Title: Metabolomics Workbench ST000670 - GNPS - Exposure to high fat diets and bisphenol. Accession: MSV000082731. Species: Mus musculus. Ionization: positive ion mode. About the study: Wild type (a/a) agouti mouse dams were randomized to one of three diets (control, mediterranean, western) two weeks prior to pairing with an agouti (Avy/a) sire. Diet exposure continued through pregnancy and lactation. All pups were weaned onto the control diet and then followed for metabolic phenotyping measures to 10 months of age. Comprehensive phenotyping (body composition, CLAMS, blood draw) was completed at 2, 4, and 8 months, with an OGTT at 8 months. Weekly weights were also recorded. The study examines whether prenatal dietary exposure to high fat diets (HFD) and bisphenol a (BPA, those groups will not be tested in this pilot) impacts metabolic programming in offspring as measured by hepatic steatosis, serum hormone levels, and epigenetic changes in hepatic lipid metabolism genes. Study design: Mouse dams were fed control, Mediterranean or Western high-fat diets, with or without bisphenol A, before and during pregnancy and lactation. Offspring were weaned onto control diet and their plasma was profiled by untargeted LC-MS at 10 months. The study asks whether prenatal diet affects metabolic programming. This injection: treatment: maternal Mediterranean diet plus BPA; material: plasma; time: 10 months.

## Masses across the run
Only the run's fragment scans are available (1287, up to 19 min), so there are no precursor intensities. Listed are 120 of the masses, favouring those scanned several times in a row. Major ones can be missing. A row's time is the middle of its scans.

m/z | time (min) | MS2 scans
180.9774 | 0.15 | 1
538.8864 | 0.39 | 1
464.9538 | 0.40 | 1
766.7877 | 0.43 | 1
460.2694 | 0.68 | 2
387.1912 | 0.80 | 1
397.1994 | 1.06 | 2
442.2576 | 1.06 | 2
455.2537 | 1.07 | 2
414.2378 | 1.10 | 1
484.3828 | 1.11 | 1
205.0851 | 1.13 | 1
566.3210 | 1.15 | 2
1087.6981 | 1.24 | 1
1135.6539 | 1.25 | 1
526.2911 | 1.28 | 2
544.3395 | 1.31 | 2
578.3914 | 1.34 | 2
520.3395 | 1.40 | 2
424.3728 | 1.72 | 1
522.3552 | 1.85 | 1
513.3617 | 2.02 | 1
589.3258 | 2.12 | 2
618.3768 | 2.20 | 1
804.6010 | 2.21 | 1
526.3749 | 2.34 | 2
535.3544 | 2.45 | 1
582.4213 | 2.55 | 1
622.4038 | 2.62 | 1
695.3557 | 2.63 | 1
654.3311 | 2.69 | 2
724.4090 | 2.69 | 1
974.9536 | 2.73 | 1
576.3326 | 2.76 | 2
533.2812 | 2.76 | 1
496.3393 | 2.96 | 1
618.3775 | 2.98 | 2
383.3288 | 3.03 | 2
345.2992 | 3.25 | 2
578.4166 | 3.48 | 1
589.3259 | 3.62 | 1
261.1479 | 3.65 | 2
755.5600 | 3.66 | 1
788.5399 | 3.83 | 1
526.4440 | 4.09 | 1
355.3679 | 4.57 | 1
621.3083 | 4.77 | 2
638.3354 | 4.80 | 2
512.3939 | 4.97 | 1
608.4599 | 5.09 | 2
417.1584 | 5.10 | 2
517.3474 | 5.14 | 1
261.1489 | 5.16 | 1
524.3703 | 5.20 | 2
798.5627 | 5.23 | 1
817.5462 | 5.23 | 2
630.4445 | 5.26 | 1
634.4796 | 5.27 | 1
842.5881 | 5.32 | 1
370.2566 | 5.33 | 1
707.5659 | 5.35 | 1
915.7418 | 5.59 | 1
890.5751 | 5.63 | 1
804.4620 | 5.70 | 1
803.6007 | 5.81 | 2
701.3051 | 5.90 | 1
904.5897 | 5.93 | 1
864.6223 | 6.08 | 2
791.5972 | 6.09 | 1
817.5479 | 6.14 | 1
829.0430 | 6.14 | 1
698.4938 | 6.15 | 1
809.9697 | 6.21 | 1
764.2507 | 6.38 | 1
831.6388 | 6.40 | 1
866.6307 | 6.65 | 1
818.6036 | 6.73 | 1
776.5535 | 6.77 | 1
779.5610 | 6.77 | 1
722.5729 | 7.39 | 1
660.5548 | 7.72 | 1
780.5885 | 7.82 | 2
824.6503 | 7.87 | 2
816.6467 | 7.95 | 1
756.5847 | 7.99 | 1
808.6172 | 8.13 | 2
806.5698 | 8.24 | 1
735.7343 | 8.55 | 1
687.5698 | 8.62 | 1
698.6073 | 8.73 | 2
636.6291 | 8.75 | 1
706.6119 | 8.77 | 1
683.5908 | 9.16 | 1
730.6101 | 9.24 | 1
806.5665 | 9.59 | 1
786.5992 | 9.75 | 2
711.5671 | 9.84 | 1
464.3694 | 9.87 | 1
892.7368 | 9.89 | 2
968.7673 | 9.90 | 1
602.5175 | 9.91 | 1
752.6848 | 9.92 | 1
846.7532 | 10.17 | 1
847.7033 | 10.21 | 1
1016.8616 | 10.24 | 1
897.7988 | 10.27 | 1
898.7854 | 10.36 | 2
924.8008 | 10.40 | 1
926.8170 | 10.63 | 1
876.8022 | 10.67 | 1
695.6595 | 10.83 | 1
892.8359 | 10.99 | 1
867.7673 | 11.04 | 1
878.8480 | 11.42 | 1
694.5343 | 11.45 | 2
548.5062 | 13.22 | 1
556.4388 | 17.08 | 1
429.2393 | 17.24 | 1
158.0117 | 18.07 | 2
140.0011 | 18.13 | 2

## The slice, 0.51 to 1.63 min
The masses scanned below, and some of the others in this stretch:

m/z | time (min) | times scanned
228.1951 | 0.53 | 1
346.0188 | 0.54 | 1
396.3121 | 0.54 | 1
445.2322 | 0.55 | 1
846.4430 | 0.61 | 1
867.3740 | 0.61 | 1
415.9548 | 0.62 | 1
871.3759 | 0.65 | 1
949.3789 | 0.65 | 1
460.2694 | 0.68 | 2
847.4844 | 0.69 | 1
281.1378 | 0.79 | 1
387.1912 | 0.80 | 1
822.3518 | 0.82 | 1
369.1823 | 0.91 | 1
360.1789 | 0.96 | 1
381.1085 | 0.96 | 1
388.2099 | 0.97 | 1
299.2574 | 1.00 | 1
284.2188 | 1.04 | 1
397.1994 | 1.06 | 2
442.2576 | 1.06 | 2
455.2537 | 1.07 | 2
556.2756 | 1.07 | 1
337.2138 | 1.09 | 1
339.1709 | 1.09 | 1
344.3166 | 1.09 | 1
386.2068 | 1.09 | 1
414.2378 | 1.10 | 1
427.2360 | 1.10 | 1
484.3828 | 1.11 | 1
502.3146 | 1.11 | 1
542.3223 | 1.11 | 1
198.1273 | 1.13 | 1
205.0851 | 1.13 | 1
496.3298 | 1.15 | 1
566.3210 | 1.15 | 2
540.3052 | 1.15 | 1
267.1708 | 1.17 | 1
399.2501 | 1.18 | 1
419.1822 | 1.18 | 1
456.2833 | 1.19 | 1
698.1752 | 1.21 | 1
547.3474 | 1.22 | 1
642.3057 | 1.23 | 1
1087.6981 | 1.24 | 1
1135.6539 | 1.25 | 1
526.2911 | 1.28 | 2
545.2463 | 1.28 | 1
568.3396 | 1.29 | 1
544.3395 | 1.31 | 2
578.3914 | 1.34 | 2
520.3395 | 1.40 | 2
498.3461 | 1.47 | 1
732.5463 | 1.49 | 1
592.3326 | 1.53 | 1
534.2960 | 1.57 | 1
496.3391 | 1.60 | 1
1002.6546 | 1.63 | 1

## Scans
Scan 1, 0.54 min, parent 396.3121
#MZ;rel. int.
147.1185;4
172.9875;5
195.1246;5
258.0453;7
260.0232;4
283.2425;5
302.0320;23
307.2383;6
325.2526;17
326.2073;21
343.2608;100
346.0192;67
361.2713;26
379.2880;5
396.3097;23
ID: Ion formula probably C23H42NO4+. Likely class: Steroids and steroid derivatives.
Peak assignments: 396.3097 = C23H42NO4+ precursor; 361.2713 = C23H37O3+ loss of H2O + NH3; 343.2608 = C23H35O2+ loss of 2 H2O + NH3; 325.2526 = C23H33O+; 283.2425 = C21H31+

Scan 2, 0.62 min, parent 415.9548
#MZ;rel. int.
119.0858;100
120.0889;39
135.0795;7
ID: Low-mass fragments fit 119.0858 C9H11+. Formula candidates: C15H13BrCl2N3O2+, score 0.14. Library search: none.

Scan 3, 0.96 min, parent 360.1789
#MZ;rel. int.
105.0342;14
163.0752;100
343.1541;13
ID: Tentatively Di(propylene glycol) dibenzoate, CC(COCC(C)OC(=O)c1ccccc1)OC(=O)c1ccccc1 or a related isomer (C20H22O5, [M+NH4]+).
Peak assignments: 343.1541 = C20H23O5+ loss of NH3; 163.0752 = C10H11O2+; 105.0342 = C7H5O+
Structure candidates for C20H22O5 [M+NH4]+, most likely first: Di(propylene glycol) dibenzoate, CC(COCC(C)OC(=O)c1ccccc1)OC(=O)c1ccccc1 (0.29); 2-(2-benzoyloxypropoxy)propyl benzoate, CC(COC(=O)c1ccccc1)OCC(C)OC(=O)c1ccccc1 (0.10); 2-(1-benzoyloxypropan-2-yloxy)propyl benzoate, CC(COC(=O)c1ccccc1)OC(C)COC(=O)c1ccccc1 (0.08); 3-(3-benzoyloxypropoxy)propyl benzoate, O=C(OCCCOCCCOC(=O)c1ccccc1)c1ccccc1 (0.07); none of these (0.46)

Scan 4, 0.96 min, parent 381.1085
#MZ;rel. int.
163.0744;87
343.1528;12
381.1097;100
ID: Comes out with scan 3, and together they fit one molecule, C20H22O5, as [M+NH4]+ there and [M+K]+ here. Tentatively Di(propylene glycol) dibenzoate, CC(COCC(C)OC(=O)c1ccccc1)OC(=O)c1ccccc1 or a related isomer (C20H22O5, [M+K]+). This ion alone may not settle the call.
Peak assignments: 381.1097 = C20H22KO5+ precursor; 163.0744 = C10H11O2+

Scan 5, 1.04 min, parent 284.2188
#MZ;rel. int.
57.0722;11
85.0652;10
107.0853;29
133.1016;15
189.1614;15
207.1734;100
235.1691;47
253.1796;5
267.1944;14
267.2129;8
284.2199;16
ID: [M+NH4]+ of C16H26O3; best candidate, uncertain: Juvabione, COC(=O)C1=CCC(C(C)CC(=O)CC(C)C)CC1. Likely class: Prenol lipids.
Peak assignments: 284.2199 = C16H30NO3+ precursor; 267.1944 = C16H27O3+ loss of NH3; 253.1796 = C15H25O3+ loss of CH5N; 235.1691 = C15H23O2+; 207.1734 = C14H23O+ loss of C2H7NO2; 133.1016 = C10H13+; 107.0853 = C8H11+; 85.0652 = C5H9O+
Structure candidates for C16H26O3 [M+NH4]+, most likely first: Juvabione, COC(=O)C1=CCC(C(C)CC(=O)CC(C)C)CC1 (0.51); none of these (0.49)

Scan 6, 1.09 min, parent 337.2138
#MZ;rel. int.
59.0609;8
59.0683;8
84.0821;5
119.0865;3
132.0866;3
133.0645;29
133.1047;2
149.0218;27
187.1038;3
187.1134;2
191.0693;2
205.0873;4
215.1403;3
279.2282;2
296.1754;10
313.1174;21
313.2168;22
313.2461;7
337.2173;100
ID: Low-mass fragments fit 119.0865 C9H11+, 59.0609 C2H7N2+. No confident formula. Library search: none.

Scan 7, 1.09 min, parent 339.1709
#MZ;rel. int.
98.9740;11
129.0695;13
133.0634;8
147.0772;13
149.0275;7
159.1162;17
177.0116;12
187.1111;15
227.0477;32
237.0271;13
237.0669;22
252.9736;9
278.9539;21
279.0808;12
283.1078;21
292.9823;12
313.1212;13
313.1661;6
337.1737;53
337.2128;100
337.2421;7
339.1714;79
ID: Precursor loses C4H8 to 283.1078. Low-mass fragments fit 159.1162 C12H15+, 129.0695 C10H9+. No confident formula. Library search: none.

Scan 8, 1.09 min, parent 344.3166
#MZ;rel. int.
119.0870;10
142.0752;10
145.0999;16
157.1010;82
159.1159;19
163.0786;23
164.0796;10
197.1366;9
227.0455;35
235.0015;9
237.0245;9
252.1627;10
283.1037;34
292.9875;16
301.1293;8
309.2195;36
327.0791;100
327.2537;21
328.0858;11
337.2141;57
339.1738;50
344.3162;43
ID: Ion formula probably C20H42NO3+. This scan alone may not settle the call. Much of the strong signal is not assigned to this ion.

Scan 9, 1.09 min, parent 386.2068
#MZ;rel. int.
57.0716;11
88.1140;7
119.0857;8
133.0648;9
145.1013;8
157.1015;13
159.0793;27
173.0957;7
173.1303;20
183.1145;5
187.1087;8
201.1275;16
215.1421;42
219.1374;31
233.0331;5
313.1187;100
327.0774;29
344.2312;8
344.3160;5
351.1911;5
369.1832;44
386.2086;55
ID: Ion formula probably C21H28N3O4+. This scan alone may not settle the call.
Peak assignments: 386.2086 = C21H28N3O4+ precursor; 369.1832 = C21H25N2O4+ loss of NH3; 313.1187 = C17H17N2O4+ loss of C4H11N; 219.1374 = C14H19O2+; 215.1421 = C15H19O+; 201.1275 = C14H17O+; 187.1087 = C8H15N2O3+; 173.0957 = C12H13O+; 159.0793 = C11H11O+; 157.1015 = C12H13+; 145.1013 = C11H13+; 133.0648 = C9H9O+; 119.0857 = C9H11+

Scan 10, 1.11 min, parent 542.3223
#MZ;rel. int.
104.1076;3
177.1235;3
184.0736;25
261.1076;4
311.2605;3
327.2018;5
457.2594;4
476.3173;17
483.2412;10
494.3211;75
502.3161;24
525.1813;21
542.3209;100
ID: Ion formula probably C26H50NNaO7P+.

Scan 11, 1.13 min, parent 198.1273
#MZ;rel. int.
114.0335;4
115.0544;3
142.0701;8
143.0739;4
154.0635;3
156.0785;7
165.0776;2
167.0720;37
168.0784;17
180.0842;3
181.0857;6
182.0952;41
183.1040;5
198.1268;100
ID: C14H16N+; most likely C14H15N as [M+H]+. No structure assigned.

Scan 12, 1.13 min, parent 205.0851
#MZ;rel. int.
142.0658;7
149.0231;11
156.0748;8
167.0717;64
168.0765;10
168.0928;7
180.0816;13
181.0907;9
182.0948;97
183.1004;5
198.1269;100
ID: Precursor loses C4H8 to 149.0231. Low-mass fragments fit 142.0658 C10H8N+. No confident formula. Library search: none.

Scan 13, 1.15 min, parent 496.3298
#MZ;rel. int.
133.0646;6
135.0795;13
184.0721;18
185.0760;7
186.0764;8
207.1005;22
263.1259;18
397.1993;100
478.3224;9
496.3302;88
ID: Ion formula probably C27H46NO7+. The call may need more than this one scan.

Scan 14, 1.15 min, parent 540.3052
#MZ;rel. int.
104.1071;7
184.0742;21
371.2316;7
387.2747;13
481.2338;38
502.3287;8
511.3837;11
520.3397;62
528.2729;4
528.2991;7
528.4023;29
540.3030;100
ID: Ion formula probably C26H48NNaO7P+.

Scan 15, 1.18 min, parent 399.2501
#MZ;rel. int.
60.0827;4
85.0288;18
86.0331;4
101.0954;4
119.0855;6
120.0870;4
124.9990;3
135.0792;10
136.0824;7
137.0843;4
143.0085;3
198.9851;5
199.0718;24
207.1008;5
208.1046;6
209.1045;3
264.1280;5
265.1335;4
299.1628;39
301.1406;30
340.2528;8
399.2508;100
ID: Tentatively Tri(butoxyethyl)phosphate, CCCCOCCOP(=O)(OCCOCCCC)OCCOCCCC or a related isomer (C18H39O7P, [M+H]+). Likely class: Organic phosphoric acids and derivatives.
Peak assignments: 399.2508 = C18H40O7P+ precursor; 301.1406 = C11H26O7P+ loss of C7H14; 299.1628 = C12H28O6P+; 207.1008 = C12H15O3+; 199.0718 = C6H16O5P+; 135.0792 = C9H11O+; 124.9990 = C2H6O4P+; 119.0855 = C9H11+; 101.0954 = C6H13O+; 85.0288 = C4H5O2+
Structure candidates for C18H39O7P [M+H]+, most likely first: Tri(butoxyethyl)phosphate, CCCCOCCOP(=O)(OCCOCCCC)OCCOCCCC (0.67); tris[1-(2-methylpropoxy)ethyl] phosphate, CC(C)COC(C)OP(=O)(OC(C)OCC(C)C)OC(C)OCC(C)C (0.05); none of these (0.28)

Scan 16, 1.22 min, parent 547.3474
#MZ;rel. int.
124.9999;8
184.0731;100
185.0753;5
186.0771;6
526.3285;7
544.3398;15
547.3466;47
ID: A weak lead: LPC 19:4, C27H48NO7P, [M+NH4]+.
Peak assignments: 547.3466 = C27H52N2O7P+ precursor; 184.0731 = C5H15NO4P+; 124.9999 = C2H6O4P+

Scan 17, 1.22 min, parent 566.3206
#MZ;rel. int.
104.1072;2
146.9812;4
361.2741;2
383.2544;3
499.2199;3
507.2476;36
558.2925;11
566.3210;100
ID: C28H50NNaO7P+; most likely C28H50NO7P as [M+Na]+. No structure assigned. Likely class: Glycerophospholipids.
Peak assignments: 566.3210 = C28H50NNaO7P+ precursor; 507.2476 = C25H41NaO7P+ loss of C3H9N; 361.2741 = C23H37O3+; 146.9812 = C2H5NaO4P+; 104.1072 = C5H14NO+

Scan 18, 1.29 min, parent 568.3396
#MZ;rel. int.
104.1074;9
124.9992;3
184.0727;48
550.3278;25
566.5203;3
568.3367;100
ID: [M+H]+ of LPC 22:6, C30H50NO7P (rule-based lipid annotation).
Peak assignments: 568.3367 = C30H51NO7P+ precursor; 550.3278 = C30H49NO6P+ loss of H2O; 184.0727 = C5H15NO4P+; 124.9992 = C2H6O4P+; 104.1074 = C5H14NO+

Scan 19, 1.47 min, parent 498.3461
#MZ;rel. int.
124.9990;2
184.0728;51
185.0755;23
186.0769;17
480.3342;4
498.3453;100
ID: Ion formula probably C24H51NO7P+. What was isolated is the M+2 isotope of that ion.

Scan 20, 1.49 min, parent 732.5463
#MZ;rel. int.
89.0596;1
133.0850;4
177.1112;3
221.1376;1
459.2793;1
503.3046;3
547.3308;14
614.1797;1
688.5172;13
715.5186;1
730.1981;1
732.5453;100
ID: C36H78NO13+; most likely C36H74O13 as [M+NH4]+. No structure assigned. Likely class: Organooxygen compounds. This scan alone may not settle the call.
Peak assignments: 732.5453 = C36H78NO13+ precursor; 715.5186 = C36H75O13+ loss of NH3; 547.3308 = C24H51O13+; 503.3046 = C22H47O12+; 459.2793 = C20H43O11+; 221.1376 = C10H21O5+; 177.1112 = C8H17O4+; 133.0850 = C6H13O3+; 89.0596 = C4H9O2+
Structure candidates for C36H74O13 [M+NH4]+, most likely first: CCCCCCCCCCCCOCCOCCOCCOCCOCCOCCOCCOCCOCCOCCOCCOCCO (0.28); CCCCCCCCCCC(C)OCCOCCOCCOCCOCCOCCOCCOCCOCCOCCOCCOCCO (in silico) (0.03); none of these (0.69)

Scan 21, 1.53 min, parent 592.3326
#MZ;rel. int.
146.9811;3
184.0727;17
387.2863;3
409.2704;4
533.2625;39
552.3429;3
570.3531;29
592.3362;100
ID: A weak lead: LPC 22:5, C30H52NO7P, [M+Na]+.
Peak assignments: 592.3362 = C30H52NNaO7P+ precursor; 533.2625 = C27H43NaO7P+ loss of C3H9N; 146.9811 = C2H5NaO4P+

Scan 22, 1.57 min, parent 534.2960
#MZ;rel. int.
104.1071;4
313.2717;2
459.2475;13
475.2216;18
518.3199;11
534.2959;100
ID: A weak lead: LPC 16:0, C24H50NO7P, [M+K]+.
Peak assignments: 534.2959 = C24H50KNO7P+ precursor; 475.2216 = C21H41KO7P+ loss of C3H9N; 313.2717 = C19H37O3+; 104.1071 = C5H14NO+

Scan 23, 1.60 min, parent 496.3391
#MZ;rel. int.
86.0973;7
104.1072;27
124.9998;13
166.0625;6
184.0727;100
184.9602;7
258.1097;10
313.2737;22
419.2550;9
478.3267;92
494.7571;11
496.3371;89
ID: Elutes with scan 22, and together they fit one molecule, C24H50NO7P, as [M+K]+ there and [M+H]+ here. LPC 16:0, C24H50NO7P, [M+H]+; lysophosphatidylcholine by its class-specific fragments.
Peak assignments: 496.3371 = C24H51NO7P+ precursor; 478.3267 = C24H49NO6P+ loss of H2O; 419.2550 = C21H40O6P+; 313.2737 = C19H37O3+; 258.1097 = C8H21NO6P+; 184.0727 = C5H15NO4P+; 166.0625 = C5H13NO3P+; 124.9998 = C2H6O4P+; 104.1072 = C5H14NO+; 86.0973 = C5H12N+

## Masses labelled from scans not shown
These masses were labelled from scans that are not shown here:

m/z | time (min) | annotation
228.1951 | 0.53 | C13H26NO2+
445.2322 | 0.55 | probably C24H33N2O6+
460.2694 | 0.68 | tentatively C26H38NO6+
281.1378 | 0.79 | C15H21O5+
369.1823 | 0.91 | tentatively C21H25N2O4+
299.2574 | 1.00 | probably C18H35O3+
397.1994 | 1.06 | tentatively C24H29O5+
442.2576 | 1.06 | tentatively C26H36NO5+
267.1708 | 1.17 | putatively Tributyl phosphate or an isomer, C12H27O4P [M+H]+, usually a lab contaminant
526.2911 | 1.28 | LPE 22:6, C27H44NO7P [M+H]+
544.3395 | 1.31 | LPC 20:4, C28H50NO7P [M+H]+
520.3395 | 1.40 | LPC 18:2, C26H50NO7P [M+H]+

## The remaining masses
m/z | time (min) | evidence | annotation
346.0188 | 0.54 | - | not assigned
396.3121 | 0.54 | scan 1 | tentatively C23H42NO4+
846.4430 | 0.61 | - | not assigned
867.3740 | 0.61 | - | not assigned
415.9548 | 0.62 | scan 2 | not assigned
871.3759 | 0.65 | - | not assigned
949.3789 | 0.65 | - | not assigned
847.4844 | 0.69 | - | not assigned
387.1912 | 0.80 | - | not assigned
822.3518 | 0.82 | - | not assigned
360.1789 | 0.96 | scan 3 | tentatively Di(propylene glycol) dibenzoate or an isomer, C20H22O5 [M+NH4]+, usually a lab contaminant
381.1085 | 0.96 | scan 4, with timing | probably [M+K]+ of the molecule that gives 360.1789 (tentatively Di(propylene glycol) dibenzoate or an isomer), usually a lab contaminant
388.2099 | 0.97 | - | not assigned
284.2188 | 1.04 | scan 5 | tentatively Juvabione, C16H26O3 [M+NH4]+
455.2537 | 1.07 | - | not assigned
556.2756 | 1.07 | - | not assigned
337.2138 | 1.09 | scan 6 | not assigned
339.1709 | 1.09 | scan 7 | not assigned
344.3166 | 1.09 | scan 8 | tentatively C20H42NO3+ (the spectrum may be mixed)
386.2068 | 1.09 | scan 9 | tentatively C21H28N3O4+
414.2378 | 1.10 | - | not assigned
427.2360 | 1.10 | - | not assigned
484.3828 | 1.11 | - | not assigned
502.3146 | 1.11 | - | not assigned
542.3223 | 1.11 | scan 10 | tentatively C26H50NNaO7P+
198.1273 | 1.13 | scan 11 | probably C14H15N [M+H]+
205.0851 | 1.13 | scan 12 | not assigned
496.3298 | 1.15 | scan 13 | tentatively C27H46NO7+
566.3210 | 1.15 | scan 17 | probably C28H50NO7P [M+Na]+
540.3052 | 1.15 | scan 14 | tentatively C26H48NNaO7P+
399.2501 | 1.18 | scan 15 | tentatively Tri(butoxyethyl)phosphate or an isomer, C18H39O7P [M+H]+, usually a lab contaminant
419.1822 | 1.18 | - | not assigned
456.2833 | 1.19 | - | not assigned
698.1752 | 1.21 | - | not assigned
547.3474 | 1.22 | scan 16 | tentatively LPC 19:4, C27H48NO7P [M+NH4]+
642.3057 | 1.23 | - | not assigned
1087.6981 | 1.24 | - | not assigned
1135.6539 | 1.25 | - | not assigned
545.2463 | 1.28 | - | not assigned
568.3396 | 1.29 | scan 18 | LPC 22:6, C30H50NO7P [M+H]+
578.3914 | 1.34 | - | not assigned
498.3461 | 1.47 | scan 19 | perhaps an isotope peak of C24H51NO7P+
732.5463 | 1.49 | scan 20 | probably C36H74O13 [M+NH4]+
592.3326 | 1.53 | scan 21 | tentatively LPC 22:5, C30H52NO7P [M+Na]+
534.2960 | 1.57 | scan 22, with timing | probably [M+K]+ of the molecule that gives 496.3391 (LPC 16:0)
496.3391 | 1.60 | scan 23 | LPC 16:0, C24H50NO7P [M+H]+
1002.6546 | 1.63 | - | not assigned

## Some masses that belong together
- At 0.96 min, 2 masses probably come from one molecule, tentatively Di(propylene glycol) dibenzoate or an isomer (C20H22O5), usually a lab contaminant: 360.1789 [M+NH4]+ and 381.1085 [M+K]+.
- At 1.60 min, 2 masses probably come from one molecule, LPC 16:0 (C24H50NO7P): 496.3391 [M+H]+ and 534.2960 [M+K]+.